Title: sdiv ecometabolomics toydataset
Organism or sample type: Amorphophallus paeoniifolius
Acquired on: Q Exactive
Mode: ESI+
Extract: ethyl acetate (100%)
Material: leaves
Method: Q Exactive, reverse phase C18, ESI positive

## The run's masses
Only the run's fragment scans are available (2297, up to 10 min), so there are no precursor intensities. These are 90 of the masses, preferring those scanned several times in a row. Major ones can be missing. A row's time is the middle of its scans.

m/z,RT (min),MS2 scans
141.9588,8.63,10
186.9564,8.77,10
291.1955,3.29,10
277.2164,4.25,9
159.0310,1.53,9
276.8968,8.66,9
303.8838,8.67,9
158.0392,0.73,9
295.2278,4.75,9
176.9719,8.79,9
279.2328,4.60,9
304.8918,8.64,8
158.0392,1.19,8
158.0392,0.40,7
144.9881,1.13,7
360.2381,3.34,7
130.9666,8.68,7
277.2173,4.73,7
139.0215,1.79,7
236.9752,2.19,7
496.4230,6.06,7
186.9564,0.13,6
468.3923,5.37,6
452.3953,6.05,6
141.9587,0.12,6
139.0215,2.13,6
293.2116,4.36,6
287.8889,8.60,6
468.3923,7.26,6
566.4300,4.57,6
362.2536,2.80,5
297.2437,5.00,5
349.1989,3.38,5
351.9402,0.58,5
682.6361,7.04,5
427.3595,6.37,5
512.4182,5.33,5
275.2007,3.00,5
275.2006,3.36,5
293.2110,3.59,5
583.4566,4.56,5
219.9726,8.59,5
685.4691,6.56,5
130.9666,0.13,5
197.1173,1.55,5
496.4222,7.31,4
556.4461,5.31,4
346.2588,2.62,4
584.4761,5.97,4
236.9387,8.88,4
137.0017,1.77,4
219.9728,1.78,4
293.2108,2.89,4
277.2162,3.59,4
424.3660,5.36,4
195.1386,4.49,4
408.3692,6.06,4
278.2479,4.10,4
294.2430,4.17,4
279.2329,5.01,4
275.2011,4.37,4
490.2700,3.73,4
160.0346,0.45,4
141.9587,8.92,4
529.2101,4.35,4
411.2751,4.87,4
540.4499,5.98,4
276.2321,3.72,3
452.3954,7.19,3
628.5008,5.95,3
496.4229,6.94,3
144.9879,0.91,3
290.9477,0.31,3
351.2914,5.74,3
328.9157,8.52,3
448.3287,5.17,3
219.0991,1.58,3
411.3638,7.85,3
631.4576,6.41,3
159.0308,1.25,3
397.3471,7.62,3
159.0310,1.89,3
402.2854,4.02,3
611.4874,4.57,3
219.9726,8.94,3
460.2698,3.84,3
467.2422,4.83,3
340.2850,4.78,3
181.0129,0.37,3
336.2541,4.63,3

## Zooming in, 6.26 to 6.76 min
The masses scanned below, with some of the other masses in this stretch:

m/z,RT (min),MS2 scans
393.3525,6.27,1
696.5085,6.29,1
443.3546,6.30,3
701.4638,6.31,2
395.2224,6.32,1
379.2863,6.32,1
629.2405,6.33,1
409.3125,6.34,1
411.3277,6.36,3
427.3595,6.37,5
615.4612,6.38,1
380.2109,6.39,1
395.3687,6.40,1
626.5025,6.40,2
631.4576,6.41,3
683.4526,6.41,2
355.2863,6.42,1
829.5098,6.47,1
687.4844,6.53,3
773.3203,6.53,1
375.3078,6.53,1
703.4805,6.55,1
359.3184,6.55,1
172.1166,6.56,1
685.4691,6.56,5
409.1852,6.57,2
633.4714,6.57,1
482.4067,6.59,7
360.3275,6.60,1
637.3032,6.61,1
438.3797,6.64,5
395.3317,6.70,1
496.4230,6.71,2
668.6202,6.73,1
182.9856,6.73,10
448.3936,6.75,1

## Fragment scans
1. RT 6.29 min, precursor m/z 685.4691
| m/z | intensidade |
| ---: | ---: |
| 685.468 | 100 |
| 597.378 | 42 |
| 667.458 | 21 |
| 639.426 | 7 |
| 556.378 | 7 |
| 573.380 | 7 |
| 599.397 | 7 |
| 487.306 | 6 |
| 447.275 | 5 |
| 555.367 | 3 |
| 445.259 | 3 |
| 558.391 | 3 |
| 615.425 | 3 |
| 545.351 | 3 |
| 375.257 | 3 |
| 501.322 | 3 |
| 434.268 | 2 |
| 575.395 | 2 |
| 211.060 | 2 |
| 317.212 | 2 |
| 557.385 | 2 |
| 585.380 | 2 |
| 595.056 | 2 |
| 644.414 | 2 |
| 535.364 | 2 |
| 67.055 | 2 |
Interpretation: Losses from the precursor: H2O to 667.458, C2H6O to 639.426. Candidate ion formulas, none certain: C41H65O8+ 0.79. Top candidate: [M+H]+ of C41H64O8. Under C41H65O8+: fragment formulas: 667.458 C41H63O7+, 639.426 C39H59O7+, 615.425 C37H59O7+, 599.397 C36H55O7+, 597.378 C36H53O7+, 585.380 C35H53O7+, 575.395 C34H55O7+, 573.380 C34H53O7+, 557.385 C34H53O6+, 555.367 C34H51O6+, 545.351 C32H49O7+, 535.364 C31H51O7+, 501.322 C30H45O6+, 487.306 C29H43O6+, 447.275 C26H39O6+, 445.259 C26H37O6+, 375.257 C23H35O4+, 317.212 C20H29O3+, 211.060 C10H11O5+, 67.055 C5H7+. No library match.

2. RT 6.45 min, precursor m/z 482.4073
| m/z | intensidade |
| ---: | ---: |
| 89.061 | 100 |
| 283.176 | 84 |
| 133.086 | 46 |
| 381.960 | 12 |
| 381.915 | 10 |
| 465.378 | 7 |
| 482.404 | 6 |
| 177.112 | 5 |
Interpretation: Ion C25H56NO7+, likely [M+NH4]+ of C25H52O7; structure open.
Ranked candidates for C25H52O7 [M+NH4]+:
- CCCCCCCCCCCCCOCCOCCOCCOCCOCCOCCO 0.28
- CCCCCCCCCCCC(C)OCCOCCOCCOCCOCCOCCO (in silico) 0.06
- not listed 0.66
Peaks:
- 283.176 = C12H27O7+
- 465.378 = C25H53O7+ loss of NH3
- 482.404 = C25H56NO7+ precursor

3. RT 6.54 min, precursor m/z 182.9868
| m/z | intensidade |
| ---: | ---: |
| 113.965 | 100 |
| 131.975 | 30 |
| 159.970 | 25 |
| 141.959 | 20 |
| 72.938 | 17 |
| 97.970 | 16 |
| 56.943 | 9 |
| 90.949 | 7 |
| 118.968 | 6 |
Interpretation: Reads as inorganic or metal-containing ion.

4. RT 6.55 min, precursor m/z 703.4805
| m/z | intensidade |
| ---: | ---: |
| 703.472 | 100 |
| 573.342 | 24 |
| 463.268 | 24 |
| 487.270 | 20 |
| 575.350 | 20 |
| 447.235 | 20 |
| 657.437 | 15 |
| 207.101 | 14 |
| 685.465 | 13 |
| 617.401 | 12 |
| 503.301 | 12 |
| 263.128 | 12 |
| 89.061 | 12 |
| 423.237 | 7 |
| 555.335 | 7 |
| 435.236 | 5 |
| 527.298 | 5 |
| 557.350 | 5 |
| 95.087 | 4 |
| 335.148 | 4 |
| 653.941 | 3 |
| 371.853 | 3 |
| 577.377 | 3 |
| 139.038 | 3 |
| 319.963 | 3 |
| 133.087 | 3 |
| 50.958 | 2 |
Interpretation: Ion C39H68NaO9+, likely [M+Na]+ of C39H68O9; structure open.
Peaks:
- 95.087 = C7H11+
- 447.235 = C23H36NaO7+
- 487.270 = C26H40NaO7+
- 503.301 = C27H44NaO7+
- 557.350 = C31H50NaO7+
- 573.342 = C31H50NaO8+
- 657.437 = C37H62NaO8+ loss of C2H6O
- 685.465 = C39H66NaO8+ loss of H2O
- 703.472 = C39H68NaO9+ precursor

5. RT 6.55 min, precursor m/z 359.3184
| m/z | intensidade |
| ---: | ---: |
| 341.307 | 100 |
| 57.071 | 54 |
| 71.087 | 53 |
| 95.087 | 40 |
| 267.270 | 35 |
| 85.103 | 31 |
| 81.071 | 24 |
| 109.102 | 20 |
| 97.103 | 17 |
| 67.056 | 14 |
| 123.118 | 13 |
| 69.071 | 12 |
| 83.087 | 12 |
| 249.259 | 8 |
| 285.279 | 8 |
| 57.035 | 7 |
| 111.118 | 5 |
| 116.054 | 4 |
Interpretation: [M+H]+ of MG 18:0, C21H42O4; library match, given at the level the spectrum supports. Branching and the place of the chain on the backbone are not determined.
Peaks:
- 57.035 = C3H5O+
- 57.071 = C4H9+
- 67.056 = C5H7+
- 69.071 = C5H9+
- 71.087 = C5H11+
- 81.071 = C6H9+
- 83.087 = C6H11+
- 85.103 = C6H13+
- 95.087 = C7H11+
- 97.103 = C7H13+
- 109.102 = C8H13+
- 111.118 = C8H15+
- 123.118 = C9H15+
- 249.259 = C18H33+
- 267.270 = C18H35O+ loss of C3H8O3
- 285.279 = C18H37O2+ loss of C3H6O2
- 341.307 = C21H41O3+ loss of H2O

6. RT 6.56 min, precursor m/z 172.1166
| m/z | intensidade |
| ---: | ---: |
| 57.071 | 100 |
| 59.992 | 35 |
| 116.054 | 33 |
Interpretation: Ion C9H18NS+, likely [M+H]+ of C9H17NS; structure open.
Ranked candidates for C9H17NS [M+H]+:
- 1-isothiocyanato-2,4,4-trimethylpentane, CC(CN=C=S)CC(C)(C)C 0.14
- CC(C)CCCCCN=C=S (in silico) 0.07
- 1-isothiocyanatooctane, CCCCCCCCN=C=S 0.05
- not listed 0.74
Peaks:
- 57.071 = C4H9+
- 59.992 = CH2NS+
- 116.054 = C5H10NS+ loss of C4H8

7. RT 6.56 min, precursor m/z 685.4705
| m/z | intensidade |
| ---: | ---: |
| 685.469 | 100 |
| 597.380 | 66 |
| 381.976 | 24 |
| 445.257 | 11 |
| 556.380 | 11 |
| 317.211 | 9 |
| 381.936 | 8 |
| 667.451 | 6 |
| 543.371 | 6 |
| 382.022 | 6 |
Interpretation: Ion formula probably C39H66NaO8+. Another ion of the same compound would help confirm this.
Peaks:
- 597.380 = C34H54NaO7+ loss of C5H12O
- 667.451 = C39H64NaO7+ loss of H2O
- 685.469 = C39H66NaO8+ precursor

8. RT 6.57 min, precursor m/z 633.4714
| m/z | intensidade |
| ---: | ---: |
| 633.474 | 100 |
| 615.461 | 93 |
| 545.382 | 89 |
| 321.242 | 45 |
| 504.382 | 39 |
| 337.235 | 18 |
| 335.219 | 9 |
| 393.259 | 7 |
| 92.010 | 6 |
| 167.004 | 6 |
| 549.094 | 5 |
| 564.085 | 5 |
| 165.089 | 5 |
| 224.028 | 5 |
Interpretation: Ion formula probably C36H66NaO7+. The call may need more than this one scan.
Peaks:
- 165.089 = C8H14NaO2+
- 335.219 = C18H32NaO4+
- 337.235 = C18H34NaO4+
- 393.259 = C21H38NaO5+
- 545.382 = C31H54NaO6+ loss of C5H12O
- 615.461 = C36H64NaO6+ loss of H2O
- 633.474 = C36H66NaO7+ precursor

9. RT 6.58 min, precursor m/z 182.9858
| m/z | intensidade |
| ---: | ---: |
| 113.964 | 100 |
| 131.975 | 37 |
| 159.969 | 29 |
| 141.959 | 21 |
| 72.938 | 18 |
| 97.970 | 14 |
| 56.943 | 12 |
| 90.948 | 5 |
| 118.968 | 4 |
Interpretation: Reads as inorganic or metal-containing ion.

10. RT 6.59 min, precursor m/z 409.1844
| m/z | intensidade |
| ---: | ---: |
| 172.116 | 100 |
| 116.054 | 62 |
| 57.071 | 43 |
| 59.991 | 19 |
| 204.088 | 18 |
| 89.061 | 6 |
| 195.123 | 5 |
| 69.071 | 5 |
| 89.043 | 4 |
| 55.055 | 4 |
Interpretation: Low-mass fragments fit 89.061 C4H9O2+, 57.071 C4H9+. No formula scored well. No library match.

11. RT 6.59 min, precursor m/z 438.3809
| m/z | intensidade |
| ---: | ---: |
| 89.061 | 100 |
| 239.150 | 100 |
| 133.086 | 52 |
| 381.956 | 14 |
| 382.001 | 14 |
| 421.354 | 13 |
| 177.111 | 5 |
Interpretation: Ion C23H52NO6+, likely [M+NH4]+ of C23H48O6; structure open. Likely class: Organooxygen compounds.
Ranked candidates for C23H48O6 [M+NH4]+:
- 2-[2-[2-[2-(2-tridecoxyethoxy)ethoxy]ethoxy]ethoxy]ethanol, CCCCCCCCCCCCCOCCOCCOCCOCCOCCO 0.13
- CCCCCCCCCCCC(C)OCCOCCOCCOCCOCCO (in silico) 0.08
- CCCCCCCC(CCCCC)OCCOCCOCCOCCOCCO 0.03
- not listed 0.76
Peaks:
- 239.150 = C10H23O6+
- 421.354 = C23H49O6+ loss of NH3

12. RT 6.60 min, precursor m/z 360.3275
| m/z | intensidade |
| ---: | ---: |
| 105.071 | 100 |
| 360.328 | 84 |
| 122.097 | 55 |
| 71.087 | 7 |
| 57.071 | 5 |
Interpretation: Ion C24H42NO+, likely [M+H]+ of C24H41NO; structure open.
Peaks:
- 57.071 = C4H9+
- 71.087 = C5H11+
- 105.071 = C8H9+
- 122.097 = C8H12N+
- 360.328 = C24H42NO+ precursor

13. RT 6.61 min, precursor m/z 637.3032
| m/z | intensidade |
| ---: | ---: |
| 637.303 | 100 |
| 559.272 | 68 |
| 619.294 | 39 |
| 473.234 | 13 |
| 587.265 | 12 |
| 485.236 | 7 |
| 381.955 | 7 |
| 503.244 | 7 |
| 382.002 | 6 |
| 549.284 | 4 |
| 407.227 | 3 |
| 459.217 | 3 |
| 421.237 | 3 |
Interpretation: Ion C37H41N4O6+, likely [M+H]+ of C37H40N4O6; structure open. Likely class: Tetrapyrroles and derivatives.
Peaks:
- 549.284 = C34H37N4O3+ loss of C3H4O3
- 559.272 = C35H35N4O3+ loss of C2H6O3
- 587.265 = C36H35N4O4+
- 619.294 = C37H39N4O5+ loss of H2O
- 637.303 = C37H41N4O6+ precursor

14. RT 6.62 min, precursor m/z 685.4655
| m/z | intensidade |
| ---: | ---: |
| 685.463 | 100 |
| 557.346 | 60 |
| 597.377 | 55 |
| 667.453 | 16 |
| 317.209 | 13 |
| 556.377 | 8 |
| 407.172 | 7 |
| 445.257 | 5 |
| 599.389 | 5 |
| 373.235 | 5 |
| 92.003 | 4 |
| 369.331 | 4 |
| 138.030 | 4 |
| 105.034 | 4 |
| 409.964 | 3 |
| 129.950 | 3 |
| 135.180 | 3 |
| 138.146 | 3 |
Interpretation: Ion formula probably C39H66NaO8+. Another ion of the same compound would help confirm this.
Peaks:
- 105.034 = C7H5O+
- 373.235 = C21H34NaO4+
- 557.346 = C31H50NaO7+
- 597.377 = C34H54NaO7+ loss of C5H12O
- 599.389 = C34H56NaO7+ loss of C5H10O
- 667.453 = C39H64NaO7+ loss of H2O
- 685.463 = C39H66NaO8+ precursor

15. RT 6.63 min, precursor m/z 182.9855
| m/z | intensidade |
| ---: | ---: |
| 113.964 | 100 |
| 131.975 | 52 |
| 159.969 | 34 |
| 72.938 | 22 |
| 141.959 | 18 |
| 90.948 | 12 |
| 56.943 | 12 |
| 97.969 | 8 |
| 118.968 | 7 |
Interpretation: Reads as inorganic or metal-containing ion.

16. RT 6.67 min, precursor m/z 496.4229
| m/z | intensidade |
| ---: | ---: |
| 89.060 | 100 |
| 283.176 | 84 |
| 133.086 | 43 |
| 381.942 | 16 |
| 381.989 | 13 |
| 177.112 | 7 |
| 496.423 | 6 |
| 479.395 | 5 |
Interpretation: Ion C26H58NO7+, likely [M+NH4]+ of C26H54O7; structure open.
Peaks:
- 283.176 = C12H27O7+
- 479.395 = C26H55O7+ loss of NH3
- 496.423 = C26H58NO7+ precursor

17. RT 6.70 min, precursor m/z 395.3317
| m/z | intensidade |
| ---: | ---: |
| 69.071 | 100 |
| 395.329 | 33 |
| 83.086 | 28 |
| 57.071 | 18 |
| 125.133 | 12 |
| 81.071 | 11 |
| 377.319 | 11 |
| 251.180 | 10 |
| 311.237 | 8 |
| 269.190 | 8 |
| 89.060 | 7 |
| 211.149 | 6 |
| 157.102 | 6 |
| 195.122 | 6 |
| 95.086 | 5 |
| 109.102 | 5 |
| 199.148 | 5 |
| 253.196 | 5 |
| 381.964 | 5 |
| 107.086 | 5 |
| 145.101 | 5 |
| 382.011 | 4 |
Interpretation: Ion C28H43O+, likely [M+H]+ of C28H42O; structure open.
Ranked candidates:
- CC(C)C(C)C=CC(C)C1CC=C2C3=C(CCC21C)C1(C)CCC(O)CC1=CC3 as [M+H]+ 0.24
- Cerevisterol, CC(C)C(C)C=CC(C)C1CCC2C3=CC(O)C4(O)CC(O)CCC4(C)C3CCC21C as [M+H-2H2O]+ 0.14
- not listed 0.62
Peaks:
- 57.071 = C4H9+
- 69.071 = C5H9+
- 81.071 = C6H9+
- 83.086 = C6H11+
- 95.086 = C7H11+
- 107.086 = C8H11+
- 109.102 = C8H13+
- 125.133 = C9H17+
- 145.101 = C11H13+
- 157.102 = C12H13+
- 199.148 = C15H19+
- 211.149 = C16H19+
- 251.180 = C19H23+
- 253.196 = C19H25+
- 269.190 = C19H25O+
- 311.237 = C22H31O+ loss of C6H12
- 377.319 = C28H41+ loss of H2O
- 395.329 = C28H43O+ precursor

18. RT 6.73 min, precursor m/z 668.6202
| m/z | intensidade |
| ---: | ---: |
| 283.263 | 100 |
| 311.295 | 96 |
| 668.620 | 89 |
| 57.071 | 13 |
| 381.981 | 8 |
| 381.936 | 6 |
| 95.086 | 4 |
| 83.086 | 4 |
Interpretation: Ion formula probably C41H82NO5+.
Peaks:
- 57.071 = C4H9+
- 83.086 = C6H11+
- 95.086 = C7H11+
- 283.263 = C18H35O2+
- 311.295 = C20H39O2+
- 668.620 = C41H82NO5+ precursor

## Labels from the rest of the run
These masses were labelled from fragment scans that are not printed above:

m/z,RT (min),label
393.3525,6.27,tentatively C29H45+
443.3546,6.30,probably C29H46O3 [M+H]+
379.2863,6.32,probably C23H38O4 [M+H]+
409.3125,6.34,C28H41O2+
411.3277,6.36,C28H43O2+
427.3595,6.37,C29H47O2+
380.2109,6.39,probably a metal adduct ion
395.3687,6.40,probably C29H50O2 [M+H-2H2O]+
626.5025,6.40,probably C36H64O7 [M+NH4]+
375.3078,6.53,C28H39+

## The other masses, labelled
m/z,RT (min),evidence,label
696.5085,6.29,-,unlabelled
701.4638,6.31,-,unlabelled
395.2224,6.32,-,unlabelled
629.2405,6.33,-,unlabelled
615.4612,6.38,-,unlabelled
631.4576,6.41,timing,probably [M+Na]+ of the molecule that gives 626.5025 (C36H64O7)
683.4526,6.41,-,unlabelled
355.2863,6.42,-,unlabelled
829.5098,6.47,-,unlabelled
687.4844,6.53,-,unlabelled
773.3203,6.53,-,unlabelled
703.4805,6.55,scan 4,probably C39H68O9 [M+Na]+
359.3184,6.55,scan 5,"putatively MG 18:0, C21H42O4 [M+H]+"
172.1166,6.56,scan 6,probably C9H17NS [M+H]+
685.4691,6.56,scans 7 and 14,tentatively C39H66NaO8+
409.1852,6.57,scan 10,unlabelled
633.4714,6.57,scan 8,tentatively C36H66NaO7+
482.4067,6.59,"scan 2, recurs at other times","probably C25H52O7 [M+NH4]+ (perhaps background, or a peak's tail)"
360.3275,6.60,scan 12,probably C24H41NO [M+H]+
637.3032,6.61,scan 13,probably C37H40N4O6 [M+H]+
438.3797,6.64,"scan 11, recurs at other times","probably C23H48O6 [M+NH4]+ (perhaps background, or a peak's tail)"
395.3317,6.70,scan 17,probably C28H42O [M+H]+
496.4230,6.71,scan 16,probably C26H54O7 [M+NH4]+
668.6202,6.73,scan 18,tentatively C41H82NO5+
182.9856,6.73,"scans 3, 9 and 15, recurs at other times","probably an inorganic or metal-containing ion (perhaps background, or a peak's tail)"
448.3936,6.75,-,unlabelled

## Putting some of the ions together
- At 6.40 min, 2 masses probably come from one molecule, C36H64O7: 626.5025 [M+NH4]+ and 631.4576 [M+Na]+.